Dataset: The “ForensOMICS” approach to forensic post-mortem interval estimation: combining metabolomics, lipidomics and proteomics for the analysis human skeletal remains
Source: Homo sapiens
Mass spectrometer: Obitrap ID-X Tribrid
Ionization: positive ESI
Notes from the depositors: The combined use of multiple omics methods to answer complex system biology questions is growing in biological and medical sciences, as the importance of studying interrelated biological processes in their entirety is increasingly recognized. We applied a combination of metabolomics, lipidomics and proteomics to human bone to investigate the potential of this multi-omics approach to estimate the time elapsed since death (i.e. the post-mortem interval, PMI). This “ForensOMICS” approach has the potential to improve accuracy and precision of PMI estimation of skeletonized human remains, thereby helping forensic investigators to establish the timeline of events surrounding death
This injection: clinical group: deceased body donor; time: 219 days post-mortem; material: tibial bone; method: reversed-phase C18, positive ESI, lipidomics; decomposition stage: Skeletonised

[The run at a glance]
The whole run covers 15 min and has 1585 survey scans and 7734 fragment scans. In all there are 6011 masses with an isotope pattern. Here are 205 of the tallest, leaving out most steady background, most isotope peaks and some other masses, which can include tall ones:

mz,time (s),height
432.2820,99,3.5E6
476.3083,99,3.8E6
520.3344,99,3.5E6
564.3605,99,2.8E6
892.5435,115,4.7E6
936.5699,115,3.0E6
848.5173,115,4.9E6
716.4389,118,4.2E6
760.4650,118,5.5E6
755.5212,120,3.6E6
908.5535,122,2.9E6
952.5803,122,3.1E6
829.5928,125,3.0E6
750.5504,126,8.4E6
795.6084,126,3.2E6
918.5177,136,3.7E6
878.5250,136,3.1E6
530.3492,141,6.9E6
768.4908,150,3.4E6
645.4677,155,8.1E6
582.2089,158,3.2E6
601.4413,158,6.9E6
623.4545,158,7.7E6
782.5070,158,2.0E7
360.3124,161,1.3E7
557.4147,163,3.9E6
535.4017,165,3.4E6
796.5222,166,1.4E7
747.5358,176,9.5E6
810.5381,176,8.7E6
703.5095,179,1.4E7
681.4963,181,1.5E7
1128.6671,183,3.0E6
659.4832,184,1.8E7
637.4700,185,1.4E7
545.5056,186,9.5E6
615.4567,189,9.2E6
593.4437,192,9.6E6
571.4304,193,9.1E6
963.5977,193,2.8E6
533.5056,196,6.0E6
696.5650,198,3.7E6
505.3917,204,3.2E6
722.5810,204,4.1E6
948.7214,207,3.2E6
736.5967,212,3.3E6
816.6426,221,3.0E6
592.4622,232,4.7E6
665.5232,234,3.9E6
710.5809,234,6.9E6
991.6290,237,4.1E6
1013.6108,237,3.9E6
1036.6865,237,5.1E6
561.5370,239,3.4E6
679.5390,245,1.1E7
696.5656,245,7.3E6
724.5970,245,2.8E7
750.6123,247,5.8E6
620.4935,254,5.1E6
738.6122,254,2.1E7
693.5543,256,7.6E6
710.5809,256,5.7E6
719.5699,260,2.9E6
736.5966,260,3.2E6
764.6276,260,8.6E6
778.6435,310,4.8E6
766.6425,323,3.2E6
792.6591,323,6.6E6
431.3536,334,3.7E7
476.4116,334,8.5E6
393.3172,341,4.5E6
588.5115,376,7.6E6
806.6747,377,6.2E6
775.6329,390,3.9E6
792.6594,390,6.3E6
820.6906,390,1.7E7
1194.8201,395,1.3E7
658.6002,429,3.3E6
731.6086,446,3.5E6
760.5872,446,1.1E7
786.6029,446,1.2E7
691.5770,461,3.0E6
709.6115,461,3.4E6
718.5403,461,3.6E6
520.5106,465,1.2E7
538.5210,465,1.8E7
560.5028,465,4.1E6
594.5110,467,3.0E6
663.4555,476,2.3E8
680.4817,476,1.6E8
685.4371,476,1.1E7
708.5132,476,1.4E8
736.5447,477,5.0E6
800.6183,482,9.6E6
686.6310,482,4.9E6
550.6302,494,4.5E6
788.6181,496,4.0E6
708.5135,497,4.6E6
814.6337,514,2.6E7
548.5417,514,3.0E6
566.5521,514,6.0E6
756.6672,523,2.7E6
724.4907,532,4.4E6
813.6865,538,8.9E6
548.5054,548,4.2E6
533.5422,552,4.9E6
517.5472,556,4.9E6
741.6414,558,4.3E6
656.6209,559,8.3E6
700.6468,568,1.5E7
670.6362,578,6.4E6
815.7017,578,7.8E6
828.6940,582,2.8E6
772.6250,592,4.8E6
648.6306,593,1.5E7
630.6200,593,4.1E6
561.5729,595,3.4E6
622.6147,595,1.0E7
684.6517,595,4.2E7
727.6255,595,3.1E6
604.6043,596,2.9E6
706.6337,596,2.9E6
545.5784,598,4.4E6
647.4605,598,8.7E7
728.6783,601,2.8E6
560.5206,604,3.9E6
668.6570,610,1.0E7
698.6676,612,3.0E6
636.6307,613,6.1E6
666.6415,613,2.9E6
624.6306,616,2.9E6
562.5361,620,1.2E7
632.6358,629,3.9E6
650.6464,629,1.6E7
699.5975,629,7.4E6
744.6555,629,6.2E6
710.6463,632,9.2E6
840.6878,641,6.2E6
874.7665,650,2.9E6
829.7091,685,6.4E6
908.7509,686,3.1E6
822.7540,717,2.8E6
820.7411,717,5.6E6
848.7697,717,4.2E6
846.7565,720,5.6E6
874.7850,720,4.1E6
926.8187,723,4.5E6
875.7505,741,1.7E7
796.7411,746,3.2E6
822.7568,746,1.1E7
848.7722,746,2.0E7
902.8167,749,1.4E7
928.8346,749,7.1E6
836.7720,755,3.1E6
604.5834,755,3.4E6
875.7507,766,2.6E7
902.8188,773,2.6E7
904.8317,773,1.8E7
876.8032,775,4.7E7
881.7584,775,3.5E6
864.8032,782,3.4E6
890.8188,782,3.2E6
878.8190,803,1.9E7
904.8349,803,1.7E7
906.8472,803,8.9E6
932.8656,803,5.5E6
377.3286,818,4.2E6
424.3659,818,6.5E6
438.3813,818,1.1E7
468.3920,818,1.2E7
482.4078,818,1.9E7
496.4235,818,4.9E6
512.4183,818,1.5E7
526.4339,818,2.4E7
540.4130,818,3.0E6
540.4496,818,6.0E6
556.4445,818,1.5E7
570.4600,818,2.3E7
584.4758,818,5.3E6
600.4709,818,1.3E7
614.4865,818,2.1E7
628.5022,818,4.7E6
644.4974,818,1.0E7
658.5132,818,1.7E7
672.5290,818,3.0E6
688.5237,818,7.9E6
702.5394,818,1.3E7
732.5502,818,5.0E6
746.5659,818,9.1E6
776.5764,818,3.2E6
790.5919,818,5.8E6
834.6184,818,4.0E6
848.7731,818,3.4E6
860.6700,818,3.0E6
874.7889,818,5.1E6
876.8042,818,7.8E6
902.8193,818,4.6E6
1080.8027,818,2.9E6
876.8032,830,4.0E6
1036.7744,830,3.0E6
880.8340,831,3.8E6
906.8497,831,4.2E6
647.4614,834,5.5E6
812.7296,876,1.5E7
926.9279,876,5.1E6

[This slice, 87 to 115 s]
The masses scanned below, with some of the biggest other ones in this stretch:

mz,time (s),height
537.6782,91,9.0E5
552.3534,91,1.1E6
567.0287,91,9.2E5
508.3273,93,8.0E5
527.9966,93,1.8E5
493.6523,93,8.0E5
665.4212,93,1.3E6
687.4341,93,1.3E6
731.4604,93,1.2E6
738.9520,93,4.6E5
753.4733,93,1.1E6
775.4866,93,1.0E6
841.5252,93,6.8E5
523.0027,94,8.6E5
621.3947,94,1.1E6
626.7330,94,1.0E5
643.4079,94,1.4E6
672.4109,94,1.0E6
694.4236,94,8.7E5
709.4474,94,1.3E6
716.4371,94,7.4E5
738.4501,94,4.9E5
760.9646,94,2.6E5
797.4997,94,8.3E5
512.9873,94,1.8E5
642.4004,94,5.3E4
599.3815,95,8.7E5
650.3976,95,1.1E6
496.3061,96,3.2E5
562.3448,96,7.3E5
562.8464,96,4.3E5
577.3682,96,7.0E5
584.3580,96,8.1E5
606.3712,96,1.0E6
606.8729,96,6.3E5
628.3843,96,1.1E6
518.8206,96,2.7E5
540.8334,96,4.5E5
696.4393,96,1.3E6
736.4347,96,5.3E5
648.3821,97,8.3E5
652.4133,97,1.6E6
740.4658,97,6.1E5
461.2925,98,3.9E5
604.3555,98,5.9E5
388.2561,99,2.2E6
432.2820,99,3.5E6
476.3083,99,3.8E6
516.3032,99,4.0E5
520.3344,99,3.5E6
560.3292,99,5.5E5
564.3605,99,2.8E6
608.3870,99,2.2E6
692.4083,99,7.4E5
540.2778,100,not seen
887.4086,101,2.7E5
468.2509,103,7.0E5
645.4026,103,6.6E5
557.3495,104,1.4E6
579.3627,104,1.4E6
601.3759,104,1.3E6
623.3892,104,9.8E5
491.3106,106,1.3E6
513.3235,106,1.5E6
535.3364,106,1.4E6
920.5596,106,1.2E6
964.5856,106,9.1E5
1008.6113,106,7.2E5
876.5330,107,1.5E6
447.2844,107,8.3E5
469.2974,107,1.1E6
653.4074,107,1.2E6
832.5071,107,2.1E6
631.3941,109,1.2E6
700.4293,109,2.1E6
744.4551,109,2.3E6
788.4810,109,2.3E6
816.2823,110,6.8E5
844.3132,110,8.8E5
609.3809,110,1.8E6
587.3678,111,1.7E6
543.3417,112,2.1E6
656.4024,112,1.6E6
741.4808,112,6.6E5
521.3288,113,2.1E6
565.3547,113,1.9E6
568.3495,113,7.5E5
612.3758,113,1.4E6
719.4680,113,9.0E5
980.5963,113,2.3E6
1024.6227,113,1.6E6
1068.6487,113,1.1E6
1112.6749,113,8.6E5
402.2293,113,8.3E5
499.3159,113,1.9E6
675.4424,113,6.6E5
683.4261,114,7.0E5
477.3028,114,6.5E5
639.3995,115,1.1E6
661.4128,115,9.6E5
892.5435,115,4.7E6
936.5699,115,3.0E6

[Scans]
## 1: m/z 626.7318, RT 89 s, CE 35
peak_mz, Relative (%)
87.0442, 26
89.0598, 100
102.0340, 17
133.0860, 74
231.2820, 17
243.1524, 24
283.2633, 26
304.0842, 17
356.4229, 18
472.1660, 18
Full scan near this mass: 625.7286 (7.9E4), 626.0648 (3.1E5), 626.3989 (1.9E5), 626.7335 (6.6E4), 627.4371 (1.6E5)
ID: By mass alone: 102.0340 C7H4N+, 89.0598 C4H9O2+, 87.0442 C4H7O2+. The spectrum may be mixed.

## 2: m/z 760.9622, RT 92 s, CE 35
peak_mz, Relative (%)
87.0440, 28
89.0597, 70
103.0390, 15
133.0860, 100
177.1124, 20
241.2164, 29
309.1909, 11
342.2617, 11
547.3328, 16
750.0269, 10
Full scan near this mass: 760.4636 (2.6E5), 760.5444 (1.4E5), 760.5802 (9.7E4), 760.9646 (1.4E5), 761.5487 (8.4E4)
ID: By mass alone: 103.0390 C4H7O3+, 89.0597 C4H9O2+, 87.0440 C4H7O2+. The spectrum may be mixed.

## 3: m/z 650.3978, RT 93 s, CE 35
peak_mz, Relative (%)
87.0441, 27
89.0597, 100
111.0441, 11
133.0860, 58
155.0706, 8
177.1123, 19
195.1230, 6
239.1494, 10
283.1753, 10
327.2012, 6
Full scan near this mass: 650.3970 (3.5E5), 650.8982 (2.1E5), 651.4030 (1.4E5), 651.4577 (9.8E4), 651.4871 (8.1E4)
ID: Likely multiply charged ion. Another ion of the same compound would help confirm this. Confidence 0.90.

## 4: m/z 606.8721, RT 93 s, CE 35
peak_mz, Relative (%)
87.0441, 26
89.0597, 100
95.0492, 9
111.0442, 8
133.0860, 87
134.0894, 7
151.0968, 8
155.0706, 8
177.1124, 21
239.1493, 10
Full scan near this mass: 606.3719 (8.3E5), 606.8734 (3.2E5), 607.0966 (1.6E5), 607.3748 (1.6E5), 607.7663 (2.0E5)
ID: By mass alone: 155.0706 C8H11O3+, 151.0968 C6H15O4+, 111.0442 C6H7O2+, 95.0492 C6H7O+, 89.0597 C4H9O2+, 87.0441 C4H7O2+. The spectrum may be mixed.

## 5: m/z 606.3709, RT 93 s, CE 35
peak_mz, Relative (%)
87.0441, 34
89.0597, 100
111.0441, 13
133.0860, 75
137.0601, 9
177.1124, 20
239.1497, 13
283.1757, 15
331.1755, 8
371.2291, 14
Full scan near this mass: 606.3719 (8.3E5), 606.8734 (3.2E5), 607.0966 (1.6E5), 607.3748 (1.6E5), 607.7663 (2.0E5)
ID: Likely formula C26H52O14 ([M+NH4]+, ion C26H56NO14+). Confidence 0.92.
Candidates for C26H52O14 [M+NH4]+, with the chance of each:
- COC(=O)CCOCCOCCOCCOCCOCCOCCOCCOCCOCCOCCOCCO, p=0.27
- OCCOCCOCCOCCOCCOCCOC=COCCOCCOCCOCCOCCOCCO (in silico), p=0.04
- CC(=O)OCCOCCOCCOCCOCCOCCOCCOCCOCCOCCOCCOCCO (in silico), p=0.03
- not listed, p=0.66
Peak formulas, by exact mass:
- 87.0441 = C4H7O2+
- 89.0597 = C4H9O2+
- 111.0441 = C6H7O2+
- 137.0601 = C8H9O2+
- 177.1124 = C8H17O4+
- 239.1497 = C10H23O6+
- 283.1757 = C12H27O7+
- 331.1755 = C16H27O7+
- 371.2291 = C16H35O9+

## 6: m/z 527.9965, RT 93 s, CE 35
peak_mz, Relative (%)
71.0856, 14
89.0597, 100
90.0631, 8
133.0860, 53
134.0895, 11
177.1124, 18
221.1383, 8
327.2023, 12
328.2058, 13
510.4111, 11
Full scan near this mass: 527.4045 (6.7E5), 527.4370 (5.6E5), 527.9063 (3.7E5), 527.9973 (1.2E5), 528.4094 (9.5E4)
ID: By mass alone: 89.0597 C4H9O2+, 71.0856 C5H11+. The spectrum may be mixed.

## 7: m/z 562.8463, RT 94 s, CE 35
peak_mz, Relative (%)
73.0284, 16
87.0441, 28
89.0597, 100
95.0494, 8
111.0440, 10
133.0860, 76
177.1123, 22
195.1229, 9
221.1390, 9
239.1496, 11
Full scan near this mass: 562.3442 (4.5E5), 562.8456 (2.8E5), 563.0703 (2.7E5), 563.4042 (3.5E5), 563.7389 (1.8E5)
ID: By mass alone: 111.0440 C6H7O2+, 95.0494 C6H7O+, 89.0597 C4H9O2+, 87.0441 C4H7O2+, 73.0284 C3H5O2+. The spectrum may be mixed.

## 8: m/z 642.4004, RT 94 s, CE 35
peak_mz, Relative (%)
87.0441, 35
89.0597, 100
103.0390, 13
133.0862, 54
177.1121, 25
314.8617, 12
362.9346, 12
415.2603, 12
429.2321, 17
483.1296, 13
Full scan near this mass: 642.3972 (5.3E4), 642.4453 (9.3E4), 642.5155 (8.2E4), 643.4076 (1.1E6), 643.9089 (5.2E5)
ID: By mass alone: 103.0390 C4H7O3+, 89.0597 C4H9O2+, 87.0441 C4H7O2+. The spectrum may be mixed.

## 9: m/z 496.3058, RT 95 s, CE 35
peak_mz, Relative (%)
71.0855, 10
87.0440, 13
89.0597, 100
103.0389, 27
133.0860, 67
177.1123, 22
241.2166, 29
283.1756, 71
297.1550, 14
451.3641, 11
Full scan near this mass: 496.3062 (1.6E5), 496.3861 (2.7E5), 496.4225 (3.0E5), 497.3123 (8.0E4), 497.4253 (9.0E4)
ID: By mass alone: 103.0389 C4H7O3+, 89.0597 C4H9O2+, 87.0440 C4H7O2+, 71.0855 C5H11+. Formula candidates: C23H47NO8P+ 0.09; C24H47ClNO7+ 0.09. The spectrum may be mixed.

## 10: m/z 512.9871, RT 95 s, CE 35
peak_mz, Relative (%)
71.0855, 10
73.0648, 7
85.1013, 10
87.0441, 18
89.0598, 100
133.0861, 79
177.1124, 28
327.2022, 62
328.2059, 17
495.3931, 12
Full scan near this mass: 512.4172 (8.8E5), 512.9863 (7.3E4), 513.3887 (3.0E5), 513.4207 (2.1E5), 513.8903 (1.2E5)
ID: By mass alone: 89.0598 C4H9O2+, 87.0441 C4H7O2+, 85.1013 C6H13+, 73.0648 C4H9O+, 71.0855 C5H11+. The spectrum may be mixed.

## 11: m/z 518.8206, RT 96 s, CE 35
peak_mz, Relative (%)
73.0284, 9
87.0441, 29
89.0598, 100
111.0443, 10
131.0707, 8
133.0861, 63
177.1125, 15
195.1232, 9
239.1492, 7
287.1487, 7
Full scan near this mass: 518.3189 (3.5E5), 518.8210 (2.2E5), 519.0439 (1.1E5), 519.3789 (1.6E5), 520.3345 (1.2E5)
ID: By mass alone: 131.0707 C6H11O3+, 111.0443 C6H7O2+, 89.0598 C4H9O2+, 87.0441 C4H7O2+, 73.0284 C3H5O2+. The spectrum may be mixed.

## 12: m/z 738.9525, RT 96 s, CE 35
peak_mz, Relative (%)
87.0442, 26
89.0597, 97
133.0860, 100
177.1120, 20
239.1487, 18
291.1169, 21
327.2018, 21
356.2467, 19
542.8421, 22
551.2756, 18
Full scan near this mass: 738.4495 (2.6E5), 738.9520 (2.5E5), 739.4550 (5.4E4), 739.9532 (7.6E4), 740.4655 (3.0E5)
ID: By mass alone: 89.0597 C4H9O2+, 87.0442 C4H7O2+. The spectrum may be mixed.

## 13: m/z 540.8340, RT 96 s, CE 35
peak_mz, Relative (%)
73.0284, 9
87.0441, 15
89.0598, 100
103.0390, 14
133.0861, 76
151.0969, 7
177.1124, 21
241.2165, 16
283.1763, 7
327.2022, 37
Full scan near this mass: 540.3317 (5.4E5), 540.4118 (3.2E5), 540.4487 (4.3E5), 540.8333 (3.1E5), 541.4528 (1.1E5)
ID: By mass alone: 151.0969 C6H15O4+, 103.0390 C4H7O3+, 89.0598 C4H9O2+, 87.0441 C4H7O2+, 73.0284 C3H5O2+. The spectrum may be mixed.

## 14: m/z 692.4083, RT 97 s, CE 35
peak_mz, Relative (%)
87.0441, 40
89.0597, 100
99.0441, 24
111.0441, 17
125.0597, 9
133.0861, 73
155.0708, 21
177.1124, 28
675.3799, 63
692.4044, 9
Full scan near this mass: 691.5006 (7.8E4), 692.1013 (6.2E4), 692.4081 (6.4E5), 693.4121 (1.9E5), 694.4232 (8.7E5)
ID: Likely formula C30H58O16 ([M+NH4]+, ion C30H62NO16+). Confidence 0.95.
Peak formulas, by exact mass:
- 87.0441 = C4H7O2+
- 89.0597 = C4H9O2+
- 99.0441 = C5H7O2+
- 111.0441 = C6H7O2+
- 125.0597 = C7H9O2+
- 155.0708 = C8H11O3+
- 177.1124 = C8H17O4+
- 675.3799 = C30H59O16+ loss of NH3
- 692.4044 = precursor

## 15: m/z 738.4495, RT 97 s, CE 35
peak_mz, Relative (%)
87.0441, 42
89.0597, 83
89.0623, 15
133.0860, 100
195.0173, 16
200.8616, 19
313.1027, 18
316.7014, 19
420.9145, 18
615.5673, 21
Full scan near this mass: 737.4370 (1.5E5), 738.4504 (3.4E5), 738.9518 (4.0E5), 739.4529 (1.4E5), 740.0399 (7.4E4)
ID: Best ion formula, uncertain: C32H68NO17+. This spectrum alone may not be enough to confirm it. Confidence 0.75. The spectrum may be mixed.
Candidates for C32H64O17 [M+NH4]+, with the chance of each:
- CC(=O)OCCOCCOCCOCCOCCOCCOCCOCCOCCOCCOCCOCCOCCOCCOCCO, p=0.32
- not listed, p=0.68
Peak formulas, by exact mass:
- 87.0441 = C4H7O2+
- 89.0597 = C4H9O2+
- 195.0173 = C8H5NO5+•

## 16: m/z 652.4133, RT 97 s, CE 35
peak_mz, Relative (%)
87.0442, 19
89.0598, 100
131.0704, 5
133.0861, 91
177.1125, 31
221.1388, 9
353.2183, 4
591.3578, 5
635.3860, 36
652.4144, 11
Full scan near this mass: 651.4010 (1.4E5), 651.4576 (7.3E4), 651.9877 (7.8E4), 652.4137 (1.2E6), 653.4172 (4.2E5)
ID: Tentative: HO-PEG14-OH (C28H58O15, [M+NH4]+), OCCOCCOCCOCCOCCOCCOCCOCCOCCOCCOCCOCCOCCOCCO, or a close isomer.
Peak formulas, by exact mass:
- 87.0442 = C4H7O2+
- 89.0598 = C4H9O2+
- 131.0704 = C6H11O3+
- 177.1125 = C8H17O4+
- 221.1388 = C10H21O5+
- 353.2183 = C16H33O8+
- 635.3860 = C28H59O15+ loss of NH3
- 652.4144 = precursor

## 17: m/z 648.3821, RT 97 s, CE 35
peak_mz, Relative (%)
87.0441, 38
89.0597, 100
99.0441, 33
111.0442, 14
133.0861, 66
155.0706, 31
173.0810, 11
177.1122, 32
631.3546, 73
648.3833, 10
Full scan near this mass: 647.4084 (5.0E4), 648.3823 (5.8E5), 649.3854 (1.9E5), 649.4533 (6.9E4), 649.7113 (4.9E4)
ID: Likely formula C28H54O15 ([M+NH4]+, ion C28H58NO15+). Confidence 0.94.
Candidates for C28H54O15 [M+NH4]+, with the chance of each:
- OCCOCCOCCOCCOCCOCCOC1COC2C(OCCOCCOCCOCCOCCO)COC12 (in silico), p=0.14
- not listed, p=0.86
Peak formulas, by exact mass:
- 87.0441 = C4H7O2+
- 89.0597 = C4H9O2+
- 99.0441 = C5H7O2+
- 111.0442 = C6H7O2+
- 155.0706 = C8H11O3+
- 173.0810 = C8H13O4+
- 177.1122 = C8H17O4+
- 631.3546 = C28H55O15+ loss of NH3
- 648.3833 = precursor

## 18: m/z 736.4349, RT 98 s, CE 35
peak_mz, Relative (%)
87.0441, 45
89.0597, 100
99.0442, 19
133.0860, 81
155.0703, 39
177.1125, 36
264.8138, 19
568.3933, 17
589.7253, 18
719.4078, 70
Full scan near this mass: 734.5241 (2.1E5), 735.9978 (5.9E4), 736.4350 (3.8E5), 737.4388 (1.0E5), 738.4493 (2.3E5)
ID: Best ion formula, uncertain: C32H66NO17+. This spectrum alone may not be enough to confirm it. Confidence 0.77.
Peak formulas, by exact mass:
- 87.0441 = C4H7O2+
- 89.0597 = C4H9O2+
- 99.0442 = C5H7O2+
- 155.0703 = C8H11O3+
- 177.1125 = C8H17O4+
- 719.4078 = C32H63O17+ loss of NH3

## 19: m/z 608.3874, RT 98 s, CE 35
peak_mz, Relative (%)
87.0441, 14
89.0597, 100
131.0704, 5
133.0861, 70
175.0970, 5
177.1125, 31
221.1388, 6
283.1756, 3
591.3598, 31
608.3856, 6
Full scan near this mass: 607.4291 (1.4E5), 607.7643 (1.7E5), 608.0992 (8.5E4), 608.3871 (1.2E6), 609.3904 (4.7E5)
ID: Tentative: HO-PEG13-OH (C26H54O14, [M+NH4]+), OCCOCCOCCOCCOCCOCCOCCOCCOCCOCCOCCOCCOCCO, or a close isomer.
Peak formulas, by exact mass:
- 87.0441 = C4H7O2+
- 89.0597 = C4H9O2+
- 177.1125 = C8H17O4+
- 221.1388 = C10H21O5+
- 608.3856 = precursor

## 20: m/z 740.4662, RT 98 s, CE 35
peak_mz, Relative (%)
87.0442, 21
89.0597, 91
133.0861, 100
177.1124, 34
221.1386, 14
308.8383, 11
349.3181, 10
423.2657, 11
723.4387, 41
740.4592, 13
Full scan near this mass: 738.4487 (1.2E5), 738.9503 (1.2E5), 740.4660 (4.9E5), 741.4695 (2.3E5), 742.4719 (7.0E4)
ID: Tentatively HO-PEG16-OH, OCCOCCOCCOCCOCCOCCOCCOCCOCCOCCOCCOCCOCCOCCOCCOCCO (C32H66O17, [M+NH4]+). Confidence 0.65.
Candidates for C32H66O17 [M+NH4]+, with the chance of each:
- HO-PEG16-OH, OCCOCCOCCOCCOCCOCCOCCOCCOCCOCCOCCOCCOCCOCCOCCOCCO, p=0.65
- not listed, p=0.35
Peak formulas, by exact mass:
- 87.0442 = C4H7O2+
- 89.0597 = C4H9O2+
- 177.1124 = C8H17O4+
- 221.1386 = C10H21O5+
- 723.4387 = C32H67O17+ loss of NH3
- 740.4592 = precursor

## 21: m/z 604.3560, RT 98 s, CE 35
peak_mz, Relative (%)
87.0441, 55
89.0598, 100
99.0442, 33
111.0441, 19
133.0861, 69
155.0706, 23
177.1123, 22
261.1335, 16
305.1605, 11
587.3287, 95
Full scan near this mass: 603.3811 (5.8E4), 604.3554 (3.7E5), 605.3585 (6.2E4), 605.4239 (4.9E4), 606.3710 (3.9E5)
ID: Likely formula C26H50O14 ([M+NH4]+, ion C26H54NO14+). Confidence 0.92.
Peak formulas, by exact mass:
- 87.0441 = C4H7O2+
- 89.0598 = C4H9O2+
- 99.0442 = C5H7O2+
- 111.0441 = C6H7O2+
- 155.0706 = C8H11O3+
- 177.1123 = C8H17O4+
- 261.1335 = C12H21O6+
- 305.1605 = C14H25O7+
- 587.3287 = C26H51O14+ loss of NH3

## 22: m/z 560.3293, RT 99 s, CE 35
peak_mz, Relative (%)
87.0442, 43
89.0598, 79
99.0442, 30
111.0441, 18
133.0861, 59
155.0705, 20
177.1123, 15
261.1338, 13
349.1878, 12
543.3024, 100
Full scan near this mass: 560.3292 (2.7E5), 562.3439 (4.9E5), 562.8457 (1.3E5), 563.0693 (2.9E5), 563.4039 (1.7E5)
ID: Likely formula C24H46O13 ([M+NH4]+, ion C24H50NO13+). Confidence 0.94.
Peak formulas, by exact mass:
- 87.0442 = C4H7O2+
- 89.0598 = C4H9O2+
- 99.0442 = C5H7O2+
- 111.0441 = C6H7O2+
- 155.0705 = C8H11O3+
- 177.1123 = C8H17O4+
- 261.1338 = C12H21O6+
- 543.3024 = C24H47O13+ loss of NH3

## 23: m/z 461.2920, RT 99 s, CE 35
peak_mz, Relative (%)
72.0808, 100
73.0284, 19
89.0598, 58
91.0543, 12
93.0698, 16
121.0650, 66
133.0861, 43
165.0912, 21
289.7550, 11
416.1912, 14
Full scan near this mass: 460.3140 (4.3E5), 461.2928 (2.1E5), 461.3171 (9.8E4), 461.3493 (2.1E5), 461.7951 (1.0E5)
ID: By mass alone: 121.0650 C8H9O+, 93.0698 C7H9+, 91.0543 C7H7+, 89.0598 C4H9O2+, 73.0284 C3H5O2+, 72.0808 C4H10N+. The spectrum may be mixed.

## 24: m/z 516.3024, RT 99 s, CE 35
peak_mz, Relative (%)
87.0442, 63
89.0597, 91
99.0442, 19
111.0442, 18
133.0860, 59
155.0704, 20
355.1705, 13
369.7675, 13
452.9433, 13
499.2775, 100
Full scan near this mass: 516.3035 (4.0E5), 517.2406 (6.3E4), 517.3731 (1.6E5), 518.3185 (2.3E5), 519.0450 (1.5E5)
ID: Best ion formula, uncertain: C22H46NO12+. Confidence 0.74.
Candidates for C22H42O12 [M+NH4]+, with the chance of each:
- O=C(CCCCC(=O)OCCOCCOCCOCCO)OCCOCCOCCOCCO, p=0.08
- OCCOCCOCCOCCOC1COC2C(OCCOCCOCCOCCO)COC12, p=0.07
- not listed, p=0.85
Peak formulas, by exact mass:
- 87.0442 = C4H7O2+
- 89.0597 = C4H9O2+
- 99.0442 = C5H7O2+
- 111.0442 = C6H7O2+
- 155.0704 = C8H11O3+

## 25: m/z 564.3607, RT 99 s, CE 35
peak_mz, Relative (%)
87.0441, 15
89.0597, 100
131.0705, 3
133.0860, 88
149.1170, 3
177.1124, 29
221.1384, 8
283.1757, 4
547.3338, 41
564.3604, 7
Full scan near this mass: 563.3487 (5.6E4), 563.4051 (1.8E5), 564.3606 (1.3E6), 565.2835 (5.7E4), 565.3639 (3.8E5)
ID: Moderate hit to dodecaethylene glycol, OCCOCCOCCOCCOCCOCCOCCOCCOCCOCCOCCOCCO; C24H50O13 as [M+NH4]+. The formula is firmer than the structure.
Peak formulas, by exact mass:
- 87.0441 = C4H7O2+
- 89.0597 = C4H9O2+
- 131.0705 = C6H11O3+
- 177.1124 = C8H17O4+
- 221.1384 = C10H21O5+
- 547.3338 = C24H51O13+ loss of NH3
- 564.3604 = precursor

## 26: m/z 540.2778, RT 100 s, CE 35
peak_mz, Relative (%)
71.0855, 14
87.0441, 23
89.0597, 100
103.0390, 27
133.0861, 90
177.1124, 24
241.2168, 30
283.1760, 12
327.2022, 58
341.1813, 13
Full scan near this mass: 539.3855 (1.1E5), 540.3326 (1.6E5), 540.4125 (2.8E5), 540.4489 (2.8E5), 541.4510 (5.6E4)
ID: By mass alone: 103.0390 C4H7O3+, 89.0597 C4H9O2+, 87.0441 C4H7O2+, 71.0855 C5H11+.

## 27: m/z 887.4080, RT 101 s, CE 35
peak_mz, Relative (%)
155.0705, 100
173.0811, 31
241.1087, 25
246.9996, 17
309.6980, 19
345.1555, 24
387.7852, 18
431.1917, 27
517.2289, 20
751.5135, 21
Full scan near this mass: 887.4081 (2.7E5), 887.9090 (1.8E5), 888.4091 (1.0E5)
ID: By mass alone: 173.0811 C8H13O4+, 155.0705 C8H11O3+.

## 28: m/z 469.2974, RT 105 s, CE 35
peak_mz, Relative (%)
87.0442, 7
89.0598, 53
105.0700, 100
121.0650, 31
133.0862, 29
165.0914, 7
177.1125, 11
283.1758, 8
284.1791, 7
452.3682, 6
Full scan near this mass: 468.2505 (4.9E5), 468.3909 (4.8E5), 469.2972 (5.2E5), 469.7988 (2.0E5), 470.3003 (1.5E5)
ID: Likely multiply charged ion. Another ion of the same compound would help confirm this. Confidence 0.90. The spectrum may be mixed.

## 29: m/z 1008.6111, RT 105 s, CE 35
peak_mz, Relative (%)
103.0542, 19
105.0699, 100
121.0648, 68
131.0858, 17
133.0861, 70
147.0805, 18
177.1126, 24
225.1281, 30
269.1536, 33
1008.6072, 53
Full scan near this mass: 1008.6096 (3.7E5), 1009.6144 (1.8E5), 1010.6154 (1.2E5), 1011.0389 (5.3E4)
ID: By mass alone: 131.0858 C10H11+, 121.0648 C8H9O+, 105.0699 C8H9+, 103.0542 C8H7+.

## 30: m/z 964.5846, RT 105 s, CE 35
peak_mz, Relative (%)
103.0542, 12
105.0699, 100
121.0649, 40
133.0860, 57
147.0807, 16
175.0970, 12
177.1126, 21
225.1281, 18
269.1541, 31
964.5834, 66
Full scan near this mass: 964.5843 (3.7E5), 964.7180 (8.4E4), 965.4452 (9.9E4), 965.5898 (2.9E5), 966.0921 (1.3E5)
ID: By mass alone: 121.0649 C8H9O+, 105.0699 C8H9+, 103.0542 C8H7+.

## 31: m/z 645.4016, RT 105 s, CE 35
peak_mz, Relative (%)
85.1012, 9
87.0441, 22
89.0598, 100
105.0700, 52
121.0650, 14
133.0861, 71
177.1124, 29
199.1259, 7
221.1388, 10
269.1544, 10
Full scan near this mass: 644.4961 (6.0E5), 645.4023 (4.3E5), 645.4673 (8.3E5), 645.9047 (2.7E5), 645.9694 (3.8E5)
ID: Best ion formula, uncertain: C30H57N6O7S+. This spectrum alone may not be enough to confirm it. Confidence 0.61. The spectrum may be mixed.
Peak formulas, by exact mass:
- 85.1012 = C6H13+
- 87.0441 = C4H7O2+
- 105.0700 = C8H9+
- 121.0650 = C8H9O+
- 199.1259 = C10H19N2S+

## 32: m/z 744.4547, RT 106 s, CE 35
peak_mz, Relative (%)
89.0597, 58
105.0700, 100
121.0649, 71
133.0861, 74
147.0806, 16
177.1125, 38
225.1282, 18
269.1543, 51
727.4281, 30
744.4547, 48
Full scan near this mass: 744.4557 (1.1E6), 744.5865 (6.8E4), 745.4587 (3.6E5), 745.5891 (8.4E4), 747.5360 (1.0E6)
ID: Likely formula C38H62O13 ([M+NH4]+, ion C38H66NO13+). Confidence 0.88.
Peak formulas, by exact mass:
- 89.0597 = C4H9O2+
- 105.0700 = C8H9+
- 121.0649 = C8H9O+
- 147.0806 = C10H11O+
- 177.1125 = C8H17O4+
- 225.1282 = C16H17O+
- 269.1543 = C18H21O2+
- 727.4281 = C38H63O13+ loss of NH3
- 744.4547 = precursor

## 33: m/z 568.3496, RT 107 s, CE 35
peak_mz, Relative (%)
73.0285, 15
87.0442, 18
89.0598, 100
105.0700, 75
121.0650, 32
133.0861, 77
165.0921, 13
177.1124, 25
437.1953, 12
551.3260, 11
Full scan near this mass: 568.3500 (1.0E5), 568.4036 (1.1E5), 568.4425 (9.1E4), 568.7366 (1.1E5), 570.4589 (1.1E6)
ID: Likely formula C30H46O9 ([M+NH4]+, ion C30H50NO9+). Confidence 0.91.
Candidates for C30H46O9 [M+NH4]+, with the chance of each:
- CC(c1ccccc1)c1ccc(OCCOCCOCCOCCOCCOCCOCCOCCO)cc1 (in silico), p=0.17
- not listed, p=0.83
Peak formulas, by exact mass:
- 73.0285 = C3H5O2+
- 87.0442 = C4H7O2+
- 89.0598 = C4H9O2+
- 105.0700 = C8H9+
- 121.0650 = C8H9O+
- 165.0921 = C10H13O2+
- 177.1124 = C8H17O4+

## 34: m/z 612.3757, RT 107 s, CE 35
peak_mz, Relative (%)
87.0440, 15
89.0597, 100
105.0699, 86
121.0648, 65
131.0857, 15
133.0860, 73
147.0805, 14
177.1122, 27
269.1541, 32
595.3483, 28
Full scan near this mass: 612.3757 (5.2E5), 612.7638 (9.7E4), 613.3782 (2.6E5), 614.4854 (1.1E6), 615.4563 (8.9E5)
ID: Ion formula C32H54NO10+; adduct and structure open. Confidence 0.90.
Peak formulas, by exact mass:
- 87.0440 = C4H7O2+
- 89.0597 = C4H9O2+
- 105.0699 = C8H9+
- 121.0648 = C8H9O+
- 131.0857 = C10H11+
- 147.0805 = C10H11O+
- 177.1122 = C8H17O4+
- 269.1541 = C18H21O2+
- 595.3483 = C32H51O10+ loss of NH3

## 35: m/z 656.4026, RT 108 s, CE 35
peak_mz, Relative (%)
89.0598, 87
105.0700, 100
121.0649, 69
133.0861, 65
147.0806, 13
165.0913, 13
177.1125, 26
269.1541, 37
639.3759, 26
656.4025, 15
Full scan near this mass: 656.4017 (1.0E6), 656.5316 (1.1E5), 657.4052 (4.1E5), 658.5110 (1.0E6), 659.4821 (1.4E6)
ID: Likely formula C34H54O11 ([M+NH4]+, ion C34H58NO11+). Confidence 0.97.
Candidates for C34H54O11 [M+NH4]+, with the chance of each:
- CC(c1ccccc1)c1ccc(OCCOCCOCCOCCOCCOCCOCCOCCOCCOCCO)cc1 (in silico), p=0.08
- CC(c1ccccc1)c1ccccc1OCCOCCOCCOCCOCCOCCOCCOCCOCCOCCO (in silico), p=0.03
- not listed, p=0.89
Peak formulas, by exact mass:
- 89.0598 = C4H9O2+
- 105.0700 = C8H9+
- 121.0649 = C8H9O+
- 147.0806 = C10H11O+
- 165.0913 = C10H13O2+
- 177.1125 = C8H17O4+
- 269.1541 = C18H21O2+
- 639.3759 = C34H55O11+ loss of NH3
- 656.4025 = precursor

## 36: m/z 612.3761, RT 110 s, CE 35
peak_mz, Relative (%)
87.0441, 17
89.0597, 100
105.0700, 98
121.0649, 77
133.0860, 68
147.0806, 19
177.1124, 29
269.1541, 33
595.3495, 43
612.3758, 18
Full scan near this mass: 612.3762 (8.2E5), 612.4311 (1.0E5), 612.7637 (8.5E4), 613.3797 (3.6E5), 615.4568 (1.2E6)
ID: Ion formula C32H54NO10+; adduct and structure open. Confidence 0.90.
Peak formulas, by exact mass:
- 87.0441 = C4H7O2+
- 89.0597 = C4H9O2+
- 105.0700 = C8H9+
- 121.0649 = C8H9O+
- 147.0806 = C10H11O+
- 177.1124 = C8H17O4+
- 269.1541 = C18H21O2+
- 595.3495 = C32H51O10+ loss of NH3
- 612.3758 = precursor

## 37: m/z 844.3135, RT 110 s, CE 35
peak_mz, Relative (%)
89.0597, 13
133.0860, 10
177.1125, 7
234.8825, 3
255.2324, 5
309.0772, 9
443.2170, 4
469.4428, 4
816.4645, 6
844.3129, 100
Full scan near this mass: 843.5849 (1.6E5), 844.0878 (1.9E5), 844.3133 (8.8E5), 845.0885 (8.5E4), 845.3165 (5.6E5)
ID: By mass alone: 89.0597 C4H9O2+.

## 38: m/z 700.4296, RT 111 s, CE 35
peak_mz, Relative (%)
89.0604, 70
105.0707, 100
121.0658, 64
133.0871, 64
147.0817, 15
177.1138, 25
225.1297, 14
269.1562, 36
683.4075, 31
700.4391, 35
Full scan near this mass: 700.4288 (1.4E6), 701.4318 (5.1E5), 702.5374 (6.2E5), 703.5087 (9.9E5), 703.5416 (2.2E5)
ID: Not annotated.

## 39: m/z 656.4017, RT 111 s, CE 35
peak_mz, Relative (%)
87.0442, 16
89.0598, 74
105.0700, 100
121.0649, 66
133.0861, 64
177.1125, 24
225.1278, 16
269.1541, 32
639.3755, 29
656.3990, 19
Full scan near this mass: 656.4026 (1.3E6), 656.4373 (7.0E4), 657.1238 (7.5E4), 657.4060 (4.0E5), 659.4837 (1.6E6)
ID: Likely formula C34H54O11 ([M+NH4]+, ion C34H58NO11+). Confidence 0.97.
Candidates for C34H54O11 [M+NH4]+, with the chance of each:
- CC(c1ccccc1)c1ccc(OCCOCCOCCOCCOCCOCCOCCOCCOCCOCCO)cc1 (in silico), p=0.08
- CC(c1ccccc1)c1ccccc1OCCOCCOCCOCCOCCOCCOCCOCCOCCOCCO (in silico), p=0.03
- not listed, p=0.89
Peak formulas, by exact mass:
- 87.0442 = C4H7O2+
- 89.0598 = C4H9O2+
- 105.0700 = C8H9+
- 121.0649 = C8H9O+
- 177.1125 = C8H17O4+
- 225.1278 = C16H17O+
- 269.1541 = C18H21O2+
- 639.3755 = C34H55O11+ loss of NH3
- 656.3990 = precursor

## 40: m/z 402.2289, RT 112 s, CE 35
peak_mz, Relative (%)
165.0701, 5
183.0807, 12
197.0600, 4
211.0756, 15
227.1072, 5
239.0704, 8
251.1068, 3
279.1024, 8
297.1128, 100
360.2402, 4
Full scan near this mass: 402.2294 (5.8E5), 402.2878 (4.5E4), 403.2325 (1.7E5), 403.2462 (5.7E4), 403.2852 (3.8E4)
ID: Formula candidates: C23H32NO5+ 0.17.

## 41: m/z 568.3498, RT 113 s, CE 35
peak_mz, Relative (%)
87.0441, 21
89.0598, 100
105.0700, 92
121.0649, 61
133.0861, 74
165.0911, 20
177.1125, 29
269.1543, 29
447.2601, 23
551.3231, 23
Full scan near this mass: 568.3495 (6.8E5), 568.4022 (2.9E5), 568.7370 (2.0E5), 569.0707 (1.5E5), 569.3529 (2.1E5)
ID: Likely formula C30H46O9 ([M+NH4]+, ion C30H50NO9+). Confidence 0.87.
Candidates for C30H46O9 [M+NH4]+, with the chance of each:
- CC(c1ccccc1)c1ccc(OCCOCCOCCOCCOCCOCCOCCOCCO)cc1 (in silico), p=0.10
- not listed, p=0.90
Peak formulas, by exact mass:
- 87.0441 = C4H7O2+
- 89.0598 = C4H9O2+
- 105.0700 = C8H9+
- 121.0649 = C8H9O+
- 165.0911 = C10H13O2+
- 177.1125 = C8H17O4+
- 269.1543 = C18H21O2+
- 447.2601 = C22H39O9+
- 551.3231 = C30H47O9+ loss of NH3

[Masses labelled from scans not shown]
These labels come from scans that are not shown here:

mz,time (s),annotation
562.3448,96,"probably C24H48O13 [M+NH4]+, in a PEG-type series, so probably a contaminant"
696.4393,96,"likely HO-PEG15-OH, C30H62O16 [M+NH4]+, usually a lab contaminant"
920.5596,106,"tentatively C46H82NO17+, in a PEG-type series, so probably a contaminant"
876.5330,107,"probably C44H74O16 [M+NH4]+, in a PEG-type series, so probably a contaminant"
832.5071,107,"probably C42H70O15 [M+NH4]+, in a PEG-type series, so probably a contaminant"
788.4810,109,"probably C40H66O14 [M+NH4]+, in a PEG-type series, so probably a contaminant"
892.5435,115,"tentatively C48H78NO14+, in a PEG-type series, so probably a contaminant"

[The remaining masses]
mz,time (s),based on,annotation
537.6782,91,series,"likely an ethoxylated polymer, one of a series with steps of C2H4O"
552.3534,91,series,"likely an ethoxylated polymer, one of a series with steps of C2H4O"
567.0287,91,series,"likely an ethoxylated polymer, one of a series with steps of C2H4O"
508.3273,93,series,"likely an ethoxylated polymer, one of a series with steps of C2H4O"
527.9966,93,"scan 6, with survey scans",probably an isotope peak of 527.6621
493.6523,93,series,"likely an ethoxylated polymer, one of a series with steps of C2H4O"
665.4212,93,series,"likely an ethoxylated polymer, one of a series with steps of C2H4O"
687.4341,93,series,"likely an ethoxylated polymer, one of a series with steps of C2H4O"
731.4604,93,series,"likely an ethoxylated polymer, one of a series with steps of C2H4O"
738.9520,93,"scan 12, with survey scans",probably an isotope peak of 738.4501
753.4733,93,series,"likely an ethoxylated polymer, one of a series with steps of C2H4O"
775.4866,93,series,"likely an ethoxylated polymer, one of a series with steps of C2H4O"
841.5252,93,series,"likely an ethoxylated polymer, one of a series with steps of C2H4O"
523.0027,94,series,"likely an ethoxylated polymer, one of a series with steps of C2H4O"
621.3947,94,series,"likely an ethoxylated polymer, one of a series with steps of C2H4O"
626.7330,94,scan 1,no label
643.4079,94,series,"likely an ethoxylated polymer, one of a series with steps of C2H4O"
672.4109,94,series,"likely an ethoxylated polymer, one of a series with steps of C2H4O"
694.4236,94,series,"likely an ethoxylated polymer, one of a series with steps of C2H4O"
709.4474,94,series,"likely an ethoxylated polymer, one of a series with steps of C2H4O"
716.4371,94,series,"likely an ethoxylated polymer, one of a series with steps of C2H4O"
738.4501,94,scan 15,"tentatively C32H68NO17+ (the spectrum may be mixed), in a PEG-type series, so probably a contaminant"
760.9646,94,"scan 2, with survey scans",probably an isotope peak of 760.4635
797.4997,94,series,"likely an ethoxylated polymer, one of a series with steps of C2H4O"
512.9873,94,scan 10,no label
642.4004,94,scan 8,no label
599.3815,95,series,"likely an ethoxylated polymer, one of a series with steps of C2H4O"
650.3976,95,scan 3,"probably a multiply charged ion, in a PEG-type series, so probably a contaminant"
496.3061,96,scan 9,no label
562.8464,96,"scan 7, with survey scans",probably an isotope peak of 562.3448
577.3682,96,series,"likely an ethoxylated polymer, one of a series with steps of C2H4O"
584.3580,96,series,"likely an ethoxylated polymer, one of a series with steps of C2H4O"
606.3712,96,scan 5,"probably C26H52O14 [M+NH4]+, in a PEG-type series, so probably a contaminant"
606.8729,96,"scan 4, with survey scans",probably an isotope peak of 606.3712
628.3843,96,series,"likely an ethoxylated polymer, one of a series with steps of C2H4O"
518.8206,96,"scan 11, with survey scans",probably an isotope peak of 518.3187
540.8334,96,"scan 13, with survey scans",probably an isotope peak of 540.3318
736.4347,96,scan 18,"tentatively C32H66NO17+, in a PEG-type series, so probably a contaminant"
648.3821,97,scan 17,"probably C28H54O15 [M+NH4]+, in a PEG-type series, so probably a contaminant"
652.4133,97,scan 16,"tentatively HO-PEG14-OH or an isomer, C28H58O15 [M+NH4]+, usually a lab contaminant"
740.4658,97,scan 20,"tentatively HO-PEG16-OH, C32H66O17 [M+NH4]+, usually a lab contaminant"
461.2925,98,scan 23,no label
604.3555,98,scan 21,"probably C26H50O14 [M+NH4]+, in a PEG-type series, so probably a contaminant"
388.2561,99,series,"likely an ethoxylated polymer, one of a series with steps of C2H4O"
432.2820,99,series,"likely an ethoxylated polymer, one of a series with steps of C2H4O"
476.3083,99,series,"likely an ethoxylated polymer, one of a series with steps of C2H4O"
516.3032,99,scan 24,"tentatively C22H46NO12+, in a PEG-type series, so probably a contaminant"
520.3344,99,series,"likely an ethoxylated polymer, one of a series with steps of C2H4O"
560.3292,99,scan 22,"probably C24H46O13 [M+NH4]+, in a PEG-type series, so probably a contaminant"
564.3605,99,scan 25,"tentatively dodecaethylene glycol or an isomer, C24H50O13 [M+NH4]+, usually a lab contaminant"
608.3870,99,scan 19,"tentatively HO-PEG13-OH or an isomer, C26H54O14 [M+NH4]+, usually a lab contaminant"
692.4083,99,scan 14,"probably C30H58O16 [M+NH4]+, in a PEG-type series, so probably a contaminant"
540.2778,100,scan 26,no label
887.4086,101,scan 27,no label
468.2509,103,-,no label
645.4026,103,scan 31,tentatively C30H57N6O7S+ (the spectrum may be mixed)
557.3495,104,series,"likely an ethoxylated polymer, one of a series with steps of C2H4O"
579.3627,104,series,"likely an ethoxylated polymer, one of a series with steps of C2H4O"
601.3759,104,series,"likely an ethoxylated polymer, one of a series with steps of C2H4O"
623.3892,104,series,"likely an ethoxylated polymer, one of a series with steps of C2H4O"
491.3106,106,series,"likely an ethoxylated polymer, one of a series with steps of C2H4O"
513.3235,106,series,"likely an ethoxylated polymer, one of a series with steps of C2H4O"
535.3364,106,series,"likely an ethoxylated polymer, one of a series with steps of C2H4O"
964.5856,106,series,"likely an ethoxylated polymer, one of a series with steps of C2H4O"
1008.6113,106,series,"likely an ethoxylated polymer, one of a series with steps of C2H4O"
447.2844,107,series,"likely an ethoxylated polymer, one of a series with steps of C2H4O"
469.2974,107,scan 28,"probably a multiply charged ion, in a PEG-type series, so probably a contaminant"
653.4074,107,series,"likely an ethoxylated polymer, one of a series with steps of C2H4O"
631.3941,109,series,"likely an ethoxylated polymer, one of a series with steps of C2H4O"
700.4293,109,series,"likely an ethoxylated polymer, one of a series with steps of C2H4O"
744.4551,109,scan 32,"probably C38H62O13 [M+NH4]+, in a PEG-type series, so probably a contaminant"
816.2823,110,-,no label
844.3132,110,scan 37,no label
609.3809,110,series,"likely an ethoxylated polymer, one of a series with steps of C2H4O"
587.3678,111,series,"likely an ethoxylated polymer, one of a series with steps of C2H4O"
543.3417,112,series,"likely an ethoxylated polymer, one of a series with steps of C2H4O"
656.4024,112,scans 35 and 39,"probably C34H54O11 [M+NH4]+, in a PEG-type series, so probably a contaminant"
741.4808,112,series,"likely an ethoxylated polymer, one of a series with steps of C2H4O"
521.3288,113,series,"likely an ethoxylated polymer, one of a series with steps of C2H4O"
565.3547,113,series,"likely an ethoxylated polymer, one of a series with steps of C2H4O"
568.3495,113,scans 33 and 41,"probably C30H46O9 [M+NH4]+, in a PEG-type series, so probably a contaminant"
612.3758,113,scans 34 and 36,"C32H54NO10+, in a PEG-type series, so probably a contaminant"
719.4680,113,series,"likely an ethoxylated polymer, one of a series with steps of C2H4O"
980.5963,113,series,"likely an ethoxylated polymer, one of a series with steps of C2H4O"
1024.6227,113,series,"likely an ethoxylated polymer, one of a series with steps of C2H4O"
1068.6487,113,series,"likely an ethoxylated polymer, one of a series with steps of C2H4O"
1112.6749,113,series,"likely an ethoxylated polymer, one of a series with steps of C2H4O"
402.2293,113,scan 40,no label
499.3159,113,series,"likely an ethoxylated polymer, one of a series with steps of C2H4O"
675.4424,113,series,"likely an ethoxylated polymer, one of a series with steps of C2H4O"
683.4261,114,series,"likely an ethoxylated polymer, one of a series with steps of C2H4O"
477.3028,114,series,"likely an ethoxylated polymer, one of a series with steps of C2H4O"
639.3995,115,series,"likely an ethoxylated polymer, one of a series with steps of C2H4O"
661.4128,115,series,"likely an ethoxylated polymer, one of a series with steps of C2H4O"
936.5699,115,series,"likely an ethoxylated polymer, one of a series with steps of C2H4O"